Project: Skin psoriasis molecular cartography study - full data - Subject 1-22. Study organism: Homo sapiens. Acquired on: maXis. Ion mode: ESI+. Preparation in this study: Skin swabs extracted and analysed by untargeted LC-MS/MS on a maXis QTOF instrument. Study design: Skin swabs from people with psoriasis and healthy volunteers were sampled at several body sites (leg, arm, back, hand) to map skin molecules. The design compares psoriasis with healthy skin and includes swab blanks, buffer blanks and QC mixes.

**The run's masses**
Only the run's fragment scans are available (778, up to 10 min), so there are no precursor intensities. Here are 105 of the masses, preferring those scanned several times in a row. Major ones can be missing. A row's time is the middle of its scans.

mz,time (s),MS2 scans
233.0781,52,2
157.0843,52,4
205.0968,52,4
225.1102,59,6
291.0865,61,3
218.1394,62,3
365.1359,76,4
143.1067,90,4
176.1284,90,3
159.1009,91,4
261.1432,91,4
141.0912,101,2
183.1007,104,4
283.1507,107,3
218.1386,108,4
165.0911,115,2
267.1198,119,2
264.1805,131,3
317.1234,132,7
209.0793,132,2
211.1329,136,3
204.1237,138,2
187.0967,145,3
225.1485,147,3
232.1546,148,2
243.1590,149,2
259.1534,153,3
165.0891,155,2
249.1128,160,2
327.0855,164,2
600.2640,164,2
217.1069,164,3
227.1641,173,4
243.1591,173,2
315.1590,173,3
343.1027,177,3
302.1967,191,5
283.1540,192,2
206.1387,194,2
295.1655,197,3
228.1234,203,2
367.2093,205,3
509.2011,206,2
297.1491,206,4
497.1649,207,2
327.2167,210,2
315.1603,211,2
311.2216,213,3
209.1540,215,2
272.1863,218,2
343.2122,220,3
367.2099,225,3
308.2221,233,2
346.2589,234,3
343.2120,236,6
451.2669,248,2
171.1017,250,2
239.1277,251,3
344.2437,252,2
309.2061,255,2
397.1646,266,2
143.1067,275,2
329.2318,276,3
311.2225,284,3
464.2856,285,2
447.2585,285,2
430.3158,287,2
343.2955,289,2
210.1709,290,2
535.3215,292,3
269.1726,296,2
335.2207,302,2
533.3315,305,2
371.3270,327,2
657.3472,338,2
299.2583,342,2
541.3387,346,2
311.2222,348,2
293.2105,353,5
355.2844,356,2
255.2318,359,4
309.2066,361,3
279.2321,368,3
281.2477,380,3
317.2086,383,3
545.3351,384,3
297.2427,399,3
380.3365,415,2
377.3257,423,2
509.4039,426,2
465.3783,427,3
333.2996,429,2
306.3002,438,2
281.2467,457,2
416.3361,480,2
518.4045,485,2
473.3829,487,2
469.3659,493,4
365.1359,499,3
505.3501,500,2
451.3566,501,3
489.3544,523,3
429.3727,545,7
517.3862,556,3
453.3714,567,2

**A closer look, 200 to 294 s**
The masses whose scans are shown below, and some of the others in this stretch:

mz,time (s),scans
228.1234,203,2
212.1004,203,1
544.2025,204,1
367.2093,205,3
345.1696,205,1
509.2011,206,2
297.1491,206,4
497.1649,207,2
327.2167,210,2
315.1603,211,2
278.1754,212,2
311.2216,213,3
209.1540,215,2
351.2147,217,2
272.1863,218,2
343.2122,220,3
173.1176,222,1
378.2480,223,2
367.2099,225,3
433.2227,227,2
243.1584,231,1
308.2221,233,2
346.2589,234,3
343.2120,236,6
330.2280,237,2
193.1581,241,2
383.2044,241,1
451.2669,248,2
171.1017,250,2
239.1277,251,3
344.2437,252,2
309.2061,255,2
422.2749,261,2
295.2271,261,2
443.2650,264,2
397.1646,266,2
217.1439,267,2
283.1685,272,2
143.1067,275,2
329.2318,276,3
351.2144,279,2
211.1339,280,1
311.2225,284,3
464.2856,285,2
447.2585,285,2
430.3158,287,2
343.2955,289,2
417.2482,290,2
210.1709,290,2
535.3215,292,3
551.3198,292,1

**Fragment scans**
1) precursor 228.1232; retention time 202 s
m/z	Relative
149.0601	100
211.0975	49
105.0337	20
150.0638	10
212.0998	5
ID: Peaks explained: 211.0975 C11H15O4+, 149.0601 C9H9O2+, 105.0337 C7H5O+. Ion formula C11H18NO4+; adduct and structure open. Likely class: Benzene and substituted derivatives.

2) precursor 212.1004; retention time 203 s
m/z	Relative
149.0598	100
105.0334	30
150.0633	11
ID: Likely 2-(2-Hydroxyethoxy)ethyl benzoate, O=C(OCCOCCO)c1ccccc1 (C11H14O4, [M+H]+). Likely class: Benzene and substituted derivatives. What was isolated is the M+1 isotope of that ion.

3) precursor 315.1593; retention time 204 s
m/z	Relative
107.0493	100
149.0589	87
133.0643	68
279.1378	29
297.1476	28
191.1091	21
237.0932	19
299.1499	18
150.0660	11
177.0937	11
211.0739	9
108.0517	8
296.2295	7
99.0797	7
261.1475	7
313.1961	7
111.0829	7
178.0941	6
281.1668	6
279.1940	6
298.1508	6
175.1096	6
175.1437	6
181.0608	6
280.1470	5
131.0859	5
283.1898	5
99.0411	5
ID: Precursor loses H2O to 297.1476, 2 H2O to 279.1378. Peaks explained: 297.1476 C19H21O3+, 279.1378 C19H19O2+, 211.0739 C14H11O2+, 149.0589 C9H9O2+, 133.0643 C9H9O+, 107.0493 C7H7O+. [M+H]+ of C19H22O4; probably Platyphyllonol, O=C(CCc1ccc(O)cc1)CC(O)CCc1ccc(O)cc1 or a near isomer.
Possible structures for C19H22O4 [M+H]+ (probability): Platyphyllonol, O=C(CCc1ccc(O)cc1)CC(O)CCc1ccc(O)cc1, p=0.34 | something else, p=0.66

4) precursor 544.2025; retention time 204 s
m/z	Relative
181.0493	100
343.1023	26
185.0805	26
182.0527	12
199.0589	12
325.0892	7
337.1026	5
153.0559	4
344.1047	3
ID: Peaks explained: 343.1023 C15H19O9+, 185.0805 C9H13O4+, 181.0493 C9H9O4+. Tentatively COc1cc(C(=O)OCC2OC(Oc3cc(OC)c(OC)c(OC)c3)C(O)C(O)C2O)cc(OC)c1O or a related isomer (C24H30O13, [M+NH4]+).
Possible structures for C24H30O13 [M+NH4]+ (probability): COc1cc(C(=O)OCC2OC(Oc3cc(OC)c(OC)c(OC)c3)C(O)C(O)C2O)cc(OC)c1O, p=0.38 | something else, p=0.62

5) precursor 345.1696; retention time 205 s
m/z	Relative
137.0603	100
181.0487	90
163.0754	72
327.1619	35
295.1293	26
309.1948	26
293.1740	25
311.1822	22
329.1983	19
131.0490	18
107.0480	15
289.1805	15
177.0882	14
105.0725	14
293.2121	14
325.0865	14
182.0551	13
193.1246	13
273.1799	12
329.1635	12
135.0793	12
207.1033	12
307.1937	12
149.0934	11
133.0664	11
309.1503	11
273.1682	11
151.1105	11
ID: Peaks explained: 289.1805 C18H25O3+, 181.0487 C9H9O4+, 163.0754 C10H11O2+, 137.0603 C8H9O2+, 131.0490 C9H7O+, 107.0480 C7H7O+. Ion formula C20H25O5+; adduct and structure open.
Possible structures (probability): Secoisolariciresinol, COc1cc(CC(CO)C(CO)Cc2ccc(O)c(OC)c2)ccc1O as [M+H-H2O]+, p=0.10 | 3,4-Divanillyltetrahydrofuran, COc1cc(CC2COCC2Cc2ccc(O)c(OC)c2)ccc1O as [M+H]+, p=0.04 | something else, p=0.86

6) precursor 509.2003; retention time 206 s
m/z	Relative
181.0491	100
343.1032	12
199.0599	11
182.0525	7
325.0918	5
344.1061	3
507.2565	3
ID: Fragment formulas: 343.1032 C15H19O9+, 325.0918 C15H17O8+, 199.0599 C9H11O5+, 181.0491 C9H9O4+. Ion C25H33O11+, likely [M+H]+ of C25H32O11; structure open. Likely class: Tannins.

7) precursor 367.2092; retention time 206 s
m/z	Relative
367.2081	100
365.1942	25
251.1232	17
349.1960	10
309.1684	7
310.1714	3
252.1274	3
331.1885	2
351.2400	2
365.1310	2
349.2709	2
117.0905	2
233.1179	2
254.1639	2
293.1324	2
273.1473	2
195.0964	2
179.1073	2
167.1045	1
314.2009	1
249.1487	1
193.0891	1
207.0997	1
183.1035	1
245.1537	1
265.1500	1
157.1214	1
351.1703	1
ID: Fragment formulas: 349.1960 C18H30NaO5+, 251.1232 C12H20NaO4+, 249.1487 C15H21O3+, 179.1073 C11H15O2+, 167.1045 C8H16NaO2+, 117.0905 C6H13O2+. Tentative composition C18H32NaO6+.

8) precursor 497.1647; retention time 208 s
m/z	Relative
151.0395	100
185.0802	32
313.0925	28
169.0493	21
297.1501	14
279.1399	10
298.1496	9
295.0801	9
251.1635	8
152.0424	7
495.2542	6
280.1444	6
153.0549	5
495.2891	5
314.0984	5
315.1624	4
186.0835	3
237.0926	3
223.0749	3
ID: Assigned product ions: 185.0802 C9H13O4+, 151.0395 C8H7O3+. Ion C23H29O12+, likely [M+H]+ of C23H28O12; structure open.
Possible structures for C23H28O12 [M+H]+ (probability): COc1cc(C(=O)OCC2OC(Oc3cc(OC)c(OC)c(OC)c3)C(O)C(O)C2O)ccc1O, p=0.44 | something else, p=0.56

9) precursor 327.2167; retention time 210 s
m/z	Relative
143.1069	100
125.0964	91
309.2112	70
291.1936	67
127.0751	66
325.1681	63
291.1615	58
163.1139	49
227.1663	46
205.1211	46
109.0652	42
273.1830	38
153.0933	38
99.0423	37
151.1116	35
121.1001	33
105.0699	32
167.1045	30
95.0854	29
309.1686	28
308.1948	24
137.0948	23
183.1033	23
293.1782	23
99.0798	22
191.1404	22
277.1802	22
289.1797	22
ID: Fragments: 143.1069 C8H15O2+, 125.0964 C8H13O+. Tentative composition C18H31O5+.

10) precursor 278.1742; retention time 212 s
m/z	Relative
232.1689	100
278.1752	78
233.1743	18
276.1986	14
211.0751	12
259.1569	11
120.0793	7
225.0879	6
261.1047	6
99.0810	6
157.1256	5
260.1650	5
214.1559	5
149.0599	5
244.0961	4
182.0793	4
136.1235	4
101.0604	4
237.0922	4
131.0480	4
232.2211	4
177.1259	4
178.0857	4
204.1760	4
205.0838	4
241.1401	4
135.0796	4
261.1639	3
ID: Assigned ions: 260.1650 C16H22NO2+, 232.1689 C15H22NO+, 99.0810 C6H11O+. Ion C16H24NO3+, likely [M+H]+ of C16H23NO3; structure open.

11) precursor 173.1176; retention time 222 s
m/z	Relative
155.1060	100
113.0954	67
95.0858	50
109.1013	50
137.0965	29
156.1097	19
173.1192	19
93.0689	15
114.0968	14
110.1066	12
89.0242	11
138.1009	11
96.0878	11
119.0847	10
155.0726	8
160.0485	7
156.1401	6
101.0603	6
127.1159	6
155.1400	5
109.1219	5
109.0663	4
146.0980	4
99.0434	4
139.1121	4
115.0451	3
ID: Peaks explained: 155.1060 C9H15O2+, 113.0954 C7H13O+, 109.1013 C8H13+, 95.0858 C7H11+. Ion formula C9H17O3+; adduct and structure open.

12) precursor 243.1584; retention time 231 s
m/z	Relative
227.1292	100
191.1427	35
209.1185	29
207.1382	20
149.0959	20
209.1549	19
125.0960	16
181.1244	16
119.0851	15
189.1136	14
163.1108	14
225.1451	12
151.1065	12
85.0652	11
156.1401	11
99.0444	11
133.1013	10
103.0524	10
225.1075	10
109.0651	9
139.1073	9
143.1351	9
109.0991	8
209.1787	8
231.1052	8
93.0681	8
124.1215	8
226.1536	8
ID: Assigned ions: 227.1292 C12H19O4+, 209.1185 C12H17O3+, 207.1382 C13H19O2+, 149.0959 C10H13O+, 125.0960 C8H13O+, 119.0851 C9H11+. Tentative composition C13H23O4+.

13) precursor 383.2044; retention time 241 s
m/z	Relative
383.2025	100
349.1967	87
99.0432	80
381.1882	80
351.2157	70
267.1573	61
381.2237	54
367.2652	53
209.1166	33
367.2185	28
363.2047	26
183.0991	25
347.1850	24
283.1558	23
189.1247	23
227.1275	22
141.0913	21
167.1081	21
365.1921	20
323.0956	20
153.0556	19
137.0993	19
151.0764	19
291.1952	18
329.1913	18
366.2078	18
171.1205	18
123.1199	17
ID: Precursor loses H2O to 365.1921, 2 H2O to 347.1850. Fragments with one fitting formula: 151.0764 C9H11O2+. Formula candidates: C18H32NaO7+, score 0.36. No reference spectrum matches.

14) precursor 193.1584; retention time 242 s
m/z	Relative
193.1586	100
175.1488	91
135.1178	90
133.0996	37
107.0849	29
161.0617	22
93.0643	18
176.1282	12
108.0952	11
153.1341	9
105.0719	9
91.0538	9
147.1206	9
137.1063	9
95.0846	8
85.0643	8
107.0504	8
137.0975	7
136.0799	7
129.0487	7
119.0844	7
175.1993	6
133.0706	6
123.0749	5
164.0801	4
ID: Ion formula C13H21O+; adduct and structure open.
Possible structures for C13H20O [M+H]+ (probability): Ionone, CC(=O)C=CC1C(C)=CCCC1(C)C, p=0.44 | 1-(3-methyl-6-prop-1-en-2-ylcyclohex-2-en-1-yl)propan-2-one, C=C(C)C1CCC(C)=CC1CC(C)=O, p=0.05 | something else, p=0.51

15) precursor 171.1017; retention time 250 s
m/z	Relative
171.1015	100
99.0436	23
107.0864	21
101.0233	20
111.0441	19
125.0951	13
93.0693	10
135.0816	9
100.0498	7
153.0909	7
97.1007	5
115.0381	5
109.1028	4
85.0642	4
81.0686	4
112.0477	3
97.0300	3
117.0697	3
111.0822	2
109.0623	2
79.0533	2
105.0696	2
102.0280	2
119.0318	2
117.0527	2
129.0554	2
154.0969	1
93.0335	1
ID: Assigned product ions: 107.0864 C8H11+, 99.0436 C5H7O2+. Ion formula C9H15O3+; adduct and structure open.

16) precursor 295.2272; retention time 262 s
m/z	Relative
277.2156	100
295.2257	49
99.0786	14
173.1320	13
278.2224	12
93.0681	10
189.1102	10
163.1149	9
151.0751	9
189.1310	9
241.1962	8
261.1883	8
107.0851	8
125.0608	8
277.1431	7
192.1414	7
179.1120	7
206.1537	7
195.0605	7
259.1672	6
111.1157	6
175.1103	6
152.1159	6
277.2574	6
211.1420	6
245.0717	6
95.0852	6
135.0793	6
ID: Fragments: 277.2156 C18H29O2+, 241.1962 C18H25+, 151.0751 C9H11O2+. Ion formula C18H31O3+; adduct and structure open.

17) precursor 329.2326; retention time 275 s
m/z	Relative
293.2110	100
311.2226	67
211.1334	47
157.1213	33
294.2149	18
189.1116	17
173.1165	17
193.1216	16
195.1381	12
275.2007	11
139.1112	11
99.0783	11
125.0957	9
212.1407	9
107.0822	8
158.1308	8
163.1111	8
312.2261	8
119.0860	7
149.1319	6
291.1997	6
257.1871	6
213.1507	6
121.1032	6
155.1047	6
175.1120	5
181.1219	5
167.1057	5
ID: Ion C18H33O5+, likely [M+H]+ of C18H32O5; structure open.

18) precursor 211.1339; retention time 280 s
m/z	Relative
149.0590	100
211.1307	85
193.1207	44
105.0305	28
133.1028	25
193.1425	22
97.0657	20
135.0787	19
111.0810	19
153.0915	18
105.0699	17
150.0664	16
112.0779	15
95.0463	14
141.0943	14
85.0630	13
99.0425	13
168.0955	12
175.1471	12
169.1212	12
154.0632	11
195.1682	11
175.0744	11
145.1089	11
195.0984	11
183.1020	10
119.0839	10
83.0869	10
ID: Precursor loses C2H4 to 183.1020. Fragments with one fitting formula: 111.0810 C7H11O+, 105.0699 C8H9+, 97.0657 C6H9O+. No formula scored well. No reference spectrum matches.

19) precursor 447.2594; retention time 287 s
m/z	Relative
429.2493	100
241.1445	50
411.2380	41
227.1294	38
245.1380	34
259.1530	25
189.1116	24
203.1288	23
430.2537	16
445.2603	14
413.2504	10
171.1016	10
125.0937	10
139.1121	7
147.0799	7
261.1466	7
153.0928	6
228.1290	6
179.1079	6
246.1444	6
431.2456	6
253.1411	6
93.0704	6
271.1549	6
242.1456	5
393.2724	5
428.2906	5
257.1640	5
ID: Assigned ions: 429.2493 C22H37O8+, 411.2380 C22H35O7+, 241.1445 C13H21O4+, 227.1294 C12H19O4+. Ion formula C22H39O9+; adduct and structure open.

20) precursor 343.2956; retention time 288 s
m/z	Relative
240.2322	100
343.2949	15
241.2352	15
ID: Ion formula C19H39N2O3+; adduct and structure open. Likely class: Carboxylic acids and derivatives.

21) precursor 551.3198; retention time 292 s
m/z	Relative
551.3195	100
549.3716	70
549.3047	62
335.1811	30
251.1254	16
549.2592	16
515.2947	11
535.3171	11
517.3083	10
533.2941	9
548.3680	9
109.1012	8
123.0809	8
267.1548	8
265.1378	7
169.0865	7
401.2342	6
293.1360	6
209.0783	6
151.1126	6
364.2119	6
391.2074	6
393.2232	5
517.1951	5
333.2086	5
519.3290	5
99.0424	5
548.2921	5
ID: Fragments with one fitting formula: 151.1126 C10H15O+, 109.1012 C8H13+. No formula scored well. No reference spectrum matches.

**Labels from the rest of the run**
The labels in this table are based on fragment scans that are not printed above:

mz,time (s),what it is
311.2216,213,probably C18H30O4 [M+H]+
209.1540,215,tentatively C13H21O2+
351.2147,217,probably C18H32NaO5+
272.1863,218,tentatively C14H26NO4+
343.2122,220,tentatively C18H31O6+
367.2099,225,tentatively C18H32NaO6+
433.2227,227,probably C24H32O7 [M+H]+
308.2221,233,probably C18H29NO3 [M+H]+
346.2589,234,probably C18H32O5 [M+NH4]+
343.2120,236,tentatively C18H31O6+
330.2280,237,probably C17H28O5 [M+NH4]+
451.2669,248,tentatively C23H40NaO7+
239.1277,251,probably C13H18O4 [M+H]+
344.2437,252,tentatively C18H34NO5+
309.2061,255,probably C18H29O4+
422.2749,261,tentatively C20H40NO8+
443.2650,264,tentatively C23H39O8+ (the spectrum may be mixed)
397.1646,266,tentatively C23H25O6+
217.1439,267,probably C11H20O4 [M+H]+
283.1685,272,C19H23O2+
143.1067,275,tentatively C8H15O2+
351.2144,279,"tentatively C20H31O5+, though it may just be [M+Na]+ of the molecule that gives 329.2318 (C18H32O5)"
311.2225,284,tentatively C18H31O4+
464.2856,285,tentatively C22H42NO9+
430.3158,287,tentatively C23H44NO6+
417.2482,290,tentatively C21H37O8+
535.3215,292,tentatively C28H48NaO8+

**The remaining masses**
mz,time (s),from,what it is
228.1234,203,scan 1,C11H18NO4+
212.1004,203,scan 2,perhaps an isotope peak of C11H15O4+
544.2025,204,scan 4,"tentatively COc1cc(C(=O)OCC2OC(Oc3cc(OC)c(OC)c(OC)c3)C(O)C(O)C2O)cc(OC)c1O or an isomer, C24H30O13 [M+NH4]+"
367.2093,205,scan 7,tentatively C18H32NaO6+
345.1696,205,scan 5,C20H25O5+
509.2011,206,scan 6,probably C25H32O11 [M+H]+
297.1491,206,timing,probably [M+H-H2O]+ of the molecule that gives 315.1603 (likely Platyphyllonol or an isomer)
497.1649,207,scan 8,probably C23H28O12 [M+H]+
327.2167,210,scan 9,tentatively C18H31O5+
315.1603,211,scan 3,"likely Platyphyllonol or an isomer, C19H22O4 [M+H]+"
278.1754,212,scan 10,probably C16H23NO3 [M+H]+
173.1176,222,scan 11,C9H17O3+
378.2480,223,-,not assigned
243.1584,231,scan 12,tentatively C13H23O4+
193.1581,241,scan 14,C13H21O+
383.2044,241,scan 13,not assigned
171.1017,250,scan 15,C9H15O3+
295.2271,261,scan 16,C18H31O3+
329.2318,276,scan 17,probably C18H32O5 [M+H]+
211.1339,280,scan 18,not assigned
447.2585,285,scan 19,C22H39O9+
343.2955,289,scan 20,C19H39N2O3+
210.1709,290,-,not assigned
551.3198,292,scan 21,not assigned

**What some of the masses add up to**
- At 211 s, 2 masses probably come from one molecule, likely Platyphyllonol or an isomer (C19H22O4): 315.1603 [M+H]+ and 297.1491 [M+H-H2O]+.